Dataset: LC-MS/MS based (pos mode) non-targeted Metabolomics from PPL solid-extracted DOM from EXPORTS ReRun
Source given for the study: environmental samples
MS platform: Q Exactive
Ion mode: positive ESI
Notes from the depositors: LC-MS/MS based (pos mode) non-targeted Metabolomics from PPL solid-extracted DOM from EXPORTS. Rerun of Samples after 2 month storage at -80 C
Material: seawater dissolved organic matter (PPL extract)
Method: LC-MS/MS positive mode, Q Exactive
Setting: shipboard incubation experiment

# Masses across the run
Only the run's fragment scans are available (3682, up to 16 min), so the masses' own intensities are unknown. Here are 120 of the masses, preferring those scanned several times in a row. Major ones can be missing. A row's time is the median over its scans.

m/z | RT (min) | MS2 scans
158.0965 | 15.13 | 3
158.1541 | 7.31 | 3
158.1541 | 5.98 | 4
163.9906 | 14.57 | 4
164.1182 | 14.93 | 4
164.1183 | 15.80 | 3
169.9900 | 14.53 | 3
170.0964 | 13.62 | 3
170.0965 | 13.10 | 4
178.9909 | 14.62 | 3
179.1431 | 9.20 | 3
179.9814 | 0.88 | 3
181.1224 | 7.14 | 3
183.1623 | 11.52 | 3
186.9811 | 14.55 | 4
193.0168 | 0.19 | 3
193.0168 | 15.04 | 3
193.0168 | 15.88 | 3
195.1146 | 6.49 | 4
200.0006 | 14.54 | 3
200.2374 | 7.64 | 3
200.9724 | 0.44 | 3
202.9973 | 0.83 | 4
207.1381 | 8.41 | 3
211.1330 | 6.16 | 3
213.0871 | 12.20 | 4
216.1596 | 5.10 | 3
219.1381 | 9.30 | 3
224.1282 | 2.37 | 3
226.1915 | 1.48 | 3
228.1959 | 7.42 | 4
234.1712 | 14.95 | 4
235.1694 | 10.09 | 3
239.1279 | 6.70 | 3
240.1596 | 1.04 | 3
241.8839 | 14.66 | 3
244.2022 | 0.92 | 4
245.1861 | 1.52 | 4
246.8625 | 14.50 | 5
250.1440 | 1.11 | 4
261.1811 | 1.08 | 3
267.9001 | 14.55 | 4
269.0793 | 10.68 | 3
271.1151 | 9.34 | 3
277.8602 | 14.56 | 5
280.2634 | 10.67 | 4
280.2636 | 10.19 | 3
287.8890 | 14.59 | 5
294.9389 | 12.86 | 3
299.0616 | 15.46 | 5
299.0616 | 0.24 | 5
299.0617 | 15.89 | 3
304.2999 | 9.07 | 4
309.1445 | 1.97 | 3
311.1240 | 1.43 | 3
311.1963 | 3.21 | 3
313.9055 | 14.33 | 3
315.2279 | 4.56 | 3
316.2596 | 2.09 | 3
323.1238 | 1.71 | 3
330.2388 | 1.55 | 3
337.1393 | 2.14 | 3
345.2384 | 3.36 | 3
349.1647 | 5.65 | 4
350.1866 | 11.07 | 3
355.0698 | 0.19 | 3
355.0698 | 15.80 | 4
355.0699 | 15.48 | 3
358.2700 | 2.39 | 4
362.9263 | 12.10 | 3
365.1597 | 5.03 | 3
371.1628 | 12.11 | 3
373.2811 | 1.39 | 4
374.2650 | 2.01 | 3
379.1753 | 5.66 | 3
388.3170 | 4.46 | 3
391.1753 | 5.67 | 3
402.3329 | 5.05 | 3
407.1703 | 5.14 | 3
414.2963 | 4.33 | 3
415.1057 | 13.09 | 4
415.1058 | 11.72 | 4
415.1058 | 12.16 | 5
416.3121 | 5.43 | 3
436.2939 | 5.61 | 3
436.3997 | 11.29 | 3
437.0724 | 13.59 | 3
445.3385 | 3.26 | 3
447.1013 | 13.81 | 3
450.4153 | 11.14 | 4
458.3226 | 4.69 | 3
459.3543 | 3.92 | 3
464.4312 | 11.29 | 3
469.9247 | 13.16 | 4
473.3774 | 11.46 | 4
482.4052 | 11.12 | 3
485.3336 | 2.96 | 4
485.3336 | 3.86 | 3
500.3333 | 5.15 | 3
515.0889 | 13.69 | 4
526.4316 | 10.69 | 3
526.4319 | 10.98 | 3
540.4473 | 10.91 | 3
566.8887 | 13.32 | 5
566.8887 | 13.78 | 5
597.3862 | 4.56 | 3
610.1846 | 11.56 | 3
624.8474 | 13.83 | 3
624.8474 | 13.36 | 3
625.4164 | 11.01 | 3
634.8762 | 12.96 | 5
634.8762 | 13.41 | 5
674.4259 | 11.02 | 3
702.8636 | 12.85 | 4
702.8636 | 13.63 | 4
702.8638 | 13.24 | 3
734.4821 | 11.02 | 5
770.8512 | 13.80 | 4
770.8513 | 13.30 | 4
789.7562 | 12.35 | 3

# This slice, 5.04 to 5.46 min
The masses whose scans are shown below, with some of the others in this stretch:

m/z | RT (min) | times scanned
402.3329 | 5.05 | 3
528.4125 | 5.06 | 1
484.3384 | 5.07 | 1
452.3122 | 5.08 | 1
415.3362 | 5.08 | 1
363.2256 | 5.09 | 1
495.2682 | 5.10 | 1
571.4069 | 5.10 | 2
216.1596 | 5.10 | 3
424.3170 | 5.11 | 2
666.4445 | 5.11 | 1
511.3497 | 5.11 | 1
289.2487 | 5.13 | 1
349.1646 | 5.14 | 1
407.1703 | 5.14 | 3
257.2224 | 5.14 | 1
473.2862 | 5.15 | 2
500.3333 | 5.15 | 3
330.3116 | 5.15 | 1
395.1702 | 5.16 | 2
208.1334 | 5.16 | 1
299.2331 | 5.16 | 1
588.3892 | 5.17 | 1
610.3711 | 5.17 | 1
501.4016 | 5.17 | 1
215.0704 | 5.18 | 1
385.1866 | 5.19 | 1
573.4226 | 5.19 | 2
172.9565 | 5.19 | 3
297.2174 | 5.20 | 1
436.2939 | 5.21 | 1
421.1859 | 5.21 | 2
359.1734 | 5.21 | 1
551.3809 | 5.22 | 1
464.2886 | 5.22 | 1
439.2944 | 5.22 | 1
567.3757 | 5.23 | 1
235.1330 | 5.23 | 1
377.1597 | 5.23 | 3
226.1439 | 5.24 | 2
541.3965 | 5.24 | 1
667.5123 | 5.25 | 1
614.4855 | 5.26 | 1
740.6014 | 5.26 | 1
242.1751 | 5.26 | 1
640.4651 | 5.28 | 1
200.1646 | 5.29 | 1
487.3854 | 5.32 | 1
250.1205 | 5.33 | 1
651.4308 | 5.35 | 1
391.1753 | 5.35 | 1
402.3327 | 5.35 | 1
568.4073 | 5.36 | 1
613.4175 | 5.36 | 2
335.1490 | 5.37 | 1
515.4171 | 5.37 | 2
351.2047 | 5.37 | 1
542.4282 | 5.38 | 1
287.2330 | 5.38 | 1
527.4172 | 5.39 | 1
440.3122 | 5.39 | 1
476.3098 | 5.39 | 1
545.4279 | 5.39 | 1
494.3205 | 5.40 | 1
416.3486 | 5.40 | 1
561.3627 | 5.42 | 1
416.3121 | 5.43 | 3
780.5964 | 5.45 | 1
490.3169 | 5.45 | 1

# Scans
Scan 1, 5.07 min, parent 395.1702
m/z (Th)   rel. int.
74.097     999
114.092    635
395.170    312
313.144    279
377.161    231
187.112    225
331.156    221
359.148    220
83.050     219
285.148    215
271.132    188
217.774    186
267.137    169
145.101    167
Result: Likely formula C20H26O8 ([M+H]+, ion C20H27O8+).
Peak assignments: 83.050 = C5H7O+; 145.101 = C11H13+; 187.112 = C13H15O+; 285.148 = C18H21O3+; 313.144 = C19H21O4+; 331.156 = C19H23O5+; 377.161 = C20H25O7+; 395.170 = C20H27O8+ (precursor)

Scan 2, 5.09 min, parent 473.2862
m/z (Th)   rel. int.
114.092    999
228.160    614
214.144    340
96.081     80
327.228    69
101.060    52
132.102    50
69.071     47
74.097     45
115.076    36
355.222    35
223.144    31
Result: Small ions: 114.092 C6H12NO+, 101.060 C5H9O2+, 96.081 C6H10N+. No confident formula. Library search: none.

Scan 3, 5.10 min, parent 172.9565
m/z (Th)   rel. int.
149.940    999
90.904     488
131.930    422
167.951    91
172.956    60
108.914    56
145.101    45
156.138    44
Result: Likely inorganic or metal-containing ion.

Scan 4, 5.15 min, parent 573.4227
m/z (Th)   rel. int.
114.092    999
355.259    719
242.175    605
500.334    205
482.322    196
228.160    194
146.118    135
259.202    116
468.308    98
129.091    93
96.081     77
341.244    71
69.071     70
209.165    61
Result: Likely formula C29H53N3O7 ([M+NH4]+, ion C29H57N4O7+).
Ranked candidates for C29H53N3O7 [M+NH4]+: COC(=O)CCCCCNC(=O)CCCCCNC(=O)CCCCCNC(=O)CCCCC(=O)OC(C)(C)C (in silico) (14%); none of these (86%)
Peak assignments: 69.071 = C5H9+; 96.081 = C6H10N+; 114.092 = C6H12NO+; 129.091 = C7H13O2+; 146.118 = C7H16NO2+; 209.165 = C12H21N2O+; 228.160 = C12H22NO3+; 242.175 = C13H24NO3+; 259.202 = C13H27N2O3+; 341.244 = C18H33N2O4+; 355.259 = C19H35N2O4+; 500.334 = C25H46N3O7+

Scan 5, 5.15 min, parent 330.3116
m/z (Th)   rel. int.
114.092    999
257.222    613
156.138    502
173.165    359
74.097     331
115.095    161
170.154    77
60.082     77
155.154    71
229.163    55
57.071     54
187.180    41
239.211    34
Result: Tentative composition C18H40N3O2+.
Peak assignments: 57.071 = C4H9+; 60.082 = C3H10N+; 74.097 = C4H12N+; 114.092 = C6H12NO+; 155.154 = C9H19N2+; 156.138 = C9H18NO+; 170.154 = C10H20NO+; 173.165 = C9H21N2O+; 187.180 = C10H23N2O+; 257.222 = C14H29N2O2+

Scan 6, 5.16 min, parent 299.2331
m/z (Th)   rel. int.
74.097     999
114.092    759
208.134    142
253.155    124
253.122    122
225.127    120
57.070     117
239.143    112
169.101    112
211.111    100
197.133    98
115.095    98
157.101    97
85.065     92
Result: Likely formula C16H30N2O3 ([M+H]+, ion C16H31N2O3+). This scan alone may not settle the call.
Peak assignments: 57.070 = C4H9+; 74.097 = C4H12N+; 85.065 = C5H9O+; 114.092 = C6H12NO+; 157.101 = C12H13+

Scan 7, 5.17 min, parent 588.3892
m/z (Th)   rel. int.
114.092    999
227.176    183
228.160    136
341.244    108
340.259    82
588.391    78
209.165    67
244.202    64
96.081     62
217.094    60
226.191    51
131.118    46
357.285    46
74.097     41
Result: Small ions: 114.092 C6H12NO+, 96.081 C6H10N+. No confident formula. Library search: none.

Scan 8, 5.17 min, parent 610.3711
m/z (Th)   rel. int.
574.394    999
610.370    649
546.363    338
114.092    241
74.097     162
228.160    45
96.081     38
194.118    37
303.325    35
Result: Small ions: 114.092 C6H12NO+, 74.097 C4H12N+. No confident formula. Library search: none.

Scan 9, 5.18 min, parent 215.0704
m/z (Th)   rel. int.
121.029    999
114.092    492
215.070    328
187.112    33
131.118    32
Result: Likely formula C13H10O3 ([M+H]+, ion C13H11O3+).
Ranked candidates for C13H10O3 [M+H]+: Phenyl salicylate, O=C(Oc1ccccc1)c1ccccc1O (15%); 4,4'-Dihydroxybenzophenone, O=C(c1ccc(O)cc1)c1ccc(O)cc1 (5%); none of these (80%)
Peak assignments: 121.029 = C7H5O2+; 215.070 = C13H11O3+ (precursor)

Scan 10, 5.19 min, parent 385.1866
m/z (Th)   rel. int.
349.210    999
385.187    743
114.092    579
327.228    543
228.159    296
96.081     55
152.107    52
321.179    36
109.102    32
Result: Tentative composition C17H31ClN2NaO4+.

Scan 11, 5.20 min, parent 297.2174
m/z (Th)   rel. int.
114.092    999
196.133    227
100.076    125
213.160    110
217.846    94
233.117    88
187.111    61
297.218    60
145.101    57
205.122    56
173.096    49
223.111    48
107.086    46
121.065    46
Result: Tentative composition C16H29N2O3+. This ion alone may not settle the call.
Peak assignments: 100.076 = C5H10NO+; 107.086 = C8H11+; 114.092 = C6H12NO+; 121.065 = C8H9O+; 145.101 = C11H13+; 187.111 = C13H15O+; 196.133 = C11H18NO2+; 205.122 = C13H17O2+; 213.160 = C11H21N2O2+; 297.218 = C16H29N2O3+ (precursor)

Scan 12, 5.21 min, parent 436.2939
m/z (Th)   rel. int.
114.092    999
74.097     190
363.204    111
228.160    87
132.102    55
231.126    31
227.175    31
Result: Small ions: 132.102 C6H14NO2+, 114.092 C6H12NO+, 74.097 C4H12N+. No confident formula. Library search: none.

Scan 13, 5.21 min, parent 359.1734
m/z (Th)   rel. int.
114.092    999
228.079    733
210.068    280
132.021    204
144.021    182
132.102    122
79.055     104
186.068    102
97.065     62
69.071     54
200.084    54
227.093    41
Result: Small ions: 132.102 C6H14NO2+, 114.092 C6H12NO+, 97.065 C6H9O+, 79.055 C6H7+, 69.071 C5H9+. No confident formula. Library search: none.

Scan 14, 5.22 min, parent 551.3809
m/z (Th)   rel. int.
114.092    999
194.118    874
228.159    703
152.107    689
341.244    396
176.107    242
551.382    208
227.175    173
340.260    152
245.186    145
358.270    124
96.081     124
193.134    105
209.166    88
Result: Small ions: 152.107 C9H14NO+, 114.092 C6H12NO+, 96.081 C6H10N+. No confident formula. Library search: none.

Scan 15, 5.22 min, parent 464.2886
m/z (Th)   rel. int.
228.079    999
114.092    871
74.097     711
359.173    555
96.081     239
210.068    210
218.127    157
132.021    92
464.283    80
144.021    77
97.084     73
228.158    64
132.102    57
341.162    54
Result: Small ions: 132.102 C6H14NO2+, 114.092 C6H12NO+, 96.081 C6H10N+, 74.097 C4H12N+. No confident formula. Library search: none.

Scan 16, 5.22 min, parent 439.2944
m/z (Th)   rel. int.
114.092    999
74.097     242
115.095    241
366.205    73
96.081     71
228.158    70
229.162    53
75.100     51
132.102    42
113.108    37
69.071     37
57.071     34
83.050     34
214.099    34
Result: Small ions: 114.092 C6H12NO+, 96.081 C6H10N+, 74.097 C4H12N+. No confident formula. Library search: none.

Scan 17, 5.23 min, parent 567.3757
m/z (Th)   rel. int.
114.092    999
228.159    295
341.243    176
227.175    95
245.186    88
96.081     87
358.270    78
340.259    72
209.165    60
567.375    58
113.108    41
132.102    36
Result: Tentative composition C29H51N4O7+.
Ranked candidates for C29H50N4O7 [M+H]+: CC1CC(=O)N(CCCCCC(=O)NCCCCCC(=O)NCCCCCC(=O)NCCCCCC(=O)O)C1=O (in silico) (14%); none of these (86%)
Peak assignments: 96.081 = C6H10N+; 113.108 = C6H13N2+; 114.092 = C6H12NO+; 209.165 = C12H21N2O+; 227.175 = C12H23N2O2+; 228.159 = C12H22NO3+; 245.186 = C12H25N2O3+; 567.375 = C29H51N4O7+ (precursor)

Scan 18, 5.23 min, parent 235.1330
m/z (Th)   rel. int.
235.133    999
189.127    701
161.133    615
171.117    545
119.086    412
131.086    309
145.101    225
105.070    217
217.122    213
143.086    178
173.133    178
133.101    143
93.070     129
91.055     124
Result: Likely formula C14H18O3 ([M+H]+, ion C14H19O3+).
Peak assignments: 91.055 = C7H7+; 93.070 = C7H9+; 105.070 = C8H9+; 119.086 = C9H11+; 131.086 = C10H11+; 133.101 = C10H13+; 143.086 = C11H11+; 145.101 = C11H13+; 161.133 = C12H17+; 171.117 = C13H15+; 173.133 = C13H17+; 189.127 = C13H17O+; 217.122 = C14H17O2+; 235.133 = C14H19O3+ (precursor)

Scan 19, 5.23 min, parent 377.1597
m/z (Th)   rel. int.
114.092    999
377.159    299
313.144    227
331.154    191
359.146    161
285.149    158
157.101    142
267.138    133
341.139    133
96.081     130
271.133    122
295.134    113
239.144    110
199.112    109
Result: Appears at about the same time as scan 1, and the two masses fit one molecule, C20H26O8, as [M+H]+ there and [M+H-H2O]+ here. So this ion is probably C20H25O7+.
Peak assignments: 157.101 = C12H13+; 199.112 = C14H15O+; 239.144 = C17H19O+; 267.138 = C18H19O2+; 271.133 = C17H19O3+; 285.149 = C18H21O3+; 295.134 = C19H19O3+; 313.144 = C19H21O4+; 341.139 = C20H21O5+; 377.159 = C20H25O7+ (precursor)

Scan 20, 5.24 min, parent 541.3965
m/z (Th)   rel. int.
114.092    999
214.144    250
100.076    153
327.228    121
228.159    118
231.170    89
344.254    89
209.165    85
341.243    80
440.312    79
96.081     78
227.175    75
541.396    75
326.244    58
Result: Likely formula C28H52N4O6 ([M+H]+, ion C28H53N4O6+).
Peak assignments: 96.081 = C6H10N+; 100.076 = C5H10NO+; 114.092 = C6H12NO+; 209.165 = C12H21N2O+; 214.144 = C11H20NO3+; 227.175 = C12H23N2O2+; 228.159 = C12H22NO3+; 231.170 = C11H23N2O3+; 541.396 = C28H53N4O6+ (precursor)

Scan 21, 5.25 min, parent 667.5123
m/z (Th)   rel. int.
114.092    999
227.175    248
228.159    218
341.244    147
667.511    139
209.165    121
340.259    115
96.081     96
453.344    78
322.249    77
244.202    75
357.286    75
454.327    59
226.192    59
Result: Tentative composition C35H67N6O6+.
Ranked candidates for C35H66N6O6 [M+H]+: CCCCC(=O)NCCCCCC(=O)NCCCCCC(=O)NCCCCCC(=O)NCCCCCC(=O)NCCCCCC(N)=O (in silico) (12%); none of these (88%)
Peak assignments: 96.081 = C6H10N+; 114.092 = C6H12NO+; 209.165 = C12H21N2O+; 226.192 = C12H24N3O+; 227.175 = C12H23N2O2+; 228.159 = C12H22NO3+; 244.202 = C12H26N3O2+; 340.259 = C16H32N6O2+•; 453.344 = C24H45N4O4+; 667.511 = C35H67N6O6+ (precursor)

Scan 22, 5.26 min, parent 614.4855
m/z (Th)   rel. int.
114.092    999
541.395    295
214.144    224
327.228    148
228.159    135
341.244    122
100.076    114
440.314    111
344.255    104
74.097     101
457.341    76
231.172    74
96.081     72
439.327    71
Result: Small ions: 114.092 C6H12NO+, 100.076 C5H10NO+, 96.081 C6H10N+, 74.097 C4H12N+. No confident formula. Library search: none.

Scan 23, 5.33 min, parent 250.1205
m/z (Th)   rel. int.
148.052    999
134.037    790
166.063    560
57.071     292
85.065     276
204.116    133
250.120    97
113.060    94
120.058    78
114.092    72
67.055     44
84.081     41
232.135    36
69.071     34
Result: Tentative composition C11H21ClNO3+.
Peak assignments: 57.071 = C4H9+; 67.055 = C5H7+; 84.081 = C5H10N+; 85.065 = C5H9O+; 113.060 = C6H9O2+; 114.092 = C6H12NO+; 120.058 = C5H11ClN+; 134.037 = C5H9ClNO+; 148.052 = C6H11ClNO+; 166.063 = C6H13ClNO2+; 204.116 = C10H19ClNO+; 250.120 = C11H21ClNO3+ (precursor)

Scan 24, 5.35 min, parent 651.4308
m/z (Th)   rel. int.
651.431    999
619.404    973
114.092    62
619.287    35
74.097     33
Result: Small ions: 114.092 C6H12NO+. Tentative formulas, best first: C32H60N4NaO8+ 0.13. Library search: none.

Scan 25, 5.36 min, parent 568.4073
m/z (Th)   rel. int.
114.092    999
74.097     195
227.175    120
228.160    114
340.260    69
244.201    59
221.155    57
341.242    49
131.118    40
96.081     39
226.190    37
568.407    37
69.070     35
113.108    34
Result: Tentative composition C29H54N5O6+. This ion alone may not settle the call.
Peak assignments: 74.097 = C4H12N+; 114.092 = C6H12NO+; 131.118 = C6H15N2O+; 221.155 = C14H21O2+; 227.175 = C12H23N2O2+; 228.160 = C12H22NO3+; 340.260 = C18H34N3O3+; 568.407 = C29H54N5O6+ (precursor)

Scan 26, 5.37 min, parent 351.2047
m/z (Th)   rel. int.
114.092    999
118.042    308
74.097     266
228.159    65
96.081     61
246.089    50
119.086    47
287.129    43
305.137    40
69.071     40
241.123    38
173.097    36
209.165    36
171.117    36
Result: Small ions: 114.092 C6H12NO+, 96.081 C6H10N+, 74.097 C4H12N+. No confident formula. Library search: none.

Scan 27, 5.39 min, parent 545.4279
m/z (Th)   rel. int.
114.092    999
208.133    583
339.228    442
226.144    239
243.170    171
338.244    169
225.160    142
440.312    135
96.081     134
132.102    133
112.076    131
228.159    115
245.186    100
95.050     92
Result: Small ions: 132.102 C6H14NO2+, 114.092 C6H12NO+, 112.076 C6H10NO+, 96.081 C6H10N+, 95.050 C6H7O+. No confident formula. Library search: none.

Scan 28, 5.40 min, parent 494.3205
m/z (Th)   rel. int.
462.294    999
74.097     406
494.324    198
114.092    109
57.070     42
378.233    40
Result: Small ions: 114.092 C6H12NO+, 74.097 C4H12N+. No confident formula. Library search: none.

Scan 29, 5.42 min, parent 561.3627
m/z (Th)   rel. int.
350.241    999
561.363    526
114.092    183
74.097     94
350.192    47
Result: Small ions: 114.092 C6H12NO+, 74.097 C4H12N+. No confident formula. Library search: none.

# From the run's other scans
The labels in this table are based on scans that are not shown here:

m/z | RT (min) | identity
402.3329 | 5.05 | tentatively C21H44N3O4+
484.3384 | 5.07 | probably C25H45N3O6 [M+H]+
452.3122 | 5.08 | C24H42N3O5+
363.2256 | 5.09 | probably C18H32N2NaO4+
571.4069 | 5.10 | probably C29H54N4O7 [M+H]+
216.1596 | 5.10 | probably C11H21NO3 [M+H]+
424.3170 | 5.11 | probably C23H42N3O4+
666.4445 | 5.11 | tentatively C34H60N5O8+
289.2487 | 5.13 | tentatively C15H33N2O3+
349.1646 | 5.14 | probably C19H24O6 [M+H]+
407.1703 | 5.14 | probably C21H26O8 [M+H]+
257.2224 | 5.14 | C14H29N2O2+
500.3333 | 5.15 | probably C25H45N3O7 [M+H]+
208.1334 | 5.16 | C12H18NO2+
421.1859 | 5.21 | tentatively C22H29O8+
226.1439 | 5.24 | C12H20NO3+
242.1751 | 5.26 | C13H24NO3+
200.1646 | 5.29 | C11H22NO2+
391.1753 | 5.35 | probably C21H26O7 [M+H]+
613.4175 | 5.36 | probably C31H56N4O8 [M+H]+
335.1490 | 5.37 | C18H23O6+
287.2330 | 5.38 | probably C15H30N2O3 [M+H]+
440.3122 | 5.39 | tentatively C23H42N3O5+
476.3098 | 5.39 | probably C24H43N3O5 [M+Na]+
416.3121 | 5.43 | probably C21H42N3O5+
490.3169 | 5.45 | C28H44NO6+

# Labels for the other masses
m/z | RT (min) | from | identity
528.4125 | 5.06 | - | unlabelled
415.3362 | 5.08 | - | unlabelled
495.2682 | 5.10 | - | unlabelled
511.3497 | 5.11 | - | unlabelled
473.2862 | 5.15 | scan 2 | unlabelled
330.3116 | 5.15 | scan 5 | tentatively C18H40N3O2+
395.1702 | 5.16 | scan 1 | probably C20H26O8 [M+H]+
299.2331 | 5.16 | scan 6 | probably C16H30N2O3 [M+H]+
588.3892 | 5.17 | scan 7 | unlabelled
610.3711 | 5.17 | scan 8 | unlabelled
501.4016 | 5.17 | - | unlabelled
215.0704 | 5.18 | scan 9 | probably C13H10O3 [M+H]+
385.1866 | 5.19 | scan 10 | tentatively C17H31ClN2NaO4+
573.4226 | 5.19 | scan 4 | probably C29H53N3O7 [M+NH4]+
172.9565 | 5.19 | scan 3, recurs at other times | probably an inorganic or metal-containing ion (perhaps background, or a peak's tail)
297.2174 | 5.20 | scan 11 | tentatively C16H29N2O3+
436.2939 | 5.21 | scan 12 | unlabelled
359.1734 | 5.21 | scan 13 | unlabelled
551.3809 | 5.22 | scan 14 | unlabelled
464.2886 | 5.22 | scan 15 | unlabelled
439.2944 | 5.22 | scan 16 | unlabelled
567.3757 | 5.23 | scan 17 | tentatively C29H51N4O7+
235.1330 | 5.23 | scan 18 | probably C14H18O3 [M+H]+
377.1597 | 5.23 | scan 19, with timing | probably [M+H-H2O]+ of the molecule that gives 395.1702 (C20H26O8)
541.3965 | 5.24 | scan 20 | probably C28H52N4O6 [M+H]+
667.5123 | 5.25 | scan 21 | tentatively C35H67N6O6+
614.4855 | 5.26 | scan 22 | unlabelled
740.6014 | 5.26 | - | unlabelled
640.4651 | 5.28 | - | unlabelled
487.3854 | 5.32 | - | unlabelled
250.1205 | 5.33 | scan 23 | tentatively C11H21ClNO3+
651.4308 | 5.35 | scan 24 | unlabelled
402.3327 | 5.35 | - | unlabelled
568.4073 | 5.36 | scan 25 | tentatively C29H54N5O6+
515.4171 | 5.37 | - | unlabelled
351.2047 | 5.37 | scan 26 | unlabelled
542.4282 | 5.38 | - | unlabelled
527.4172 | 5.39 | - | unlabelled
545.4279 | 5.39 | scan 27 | unlabelled
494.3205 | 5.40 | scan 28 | unlabelled
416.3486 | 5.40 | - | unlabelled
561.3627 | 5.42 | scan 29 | unlabelled
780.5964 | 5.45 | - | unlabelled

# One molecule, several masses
- At 5.16 min, 2 masses probably come from one molecule, C20H26O8: 395.1702 [M+H]+ and 377.1597 [M+H-H2O]+.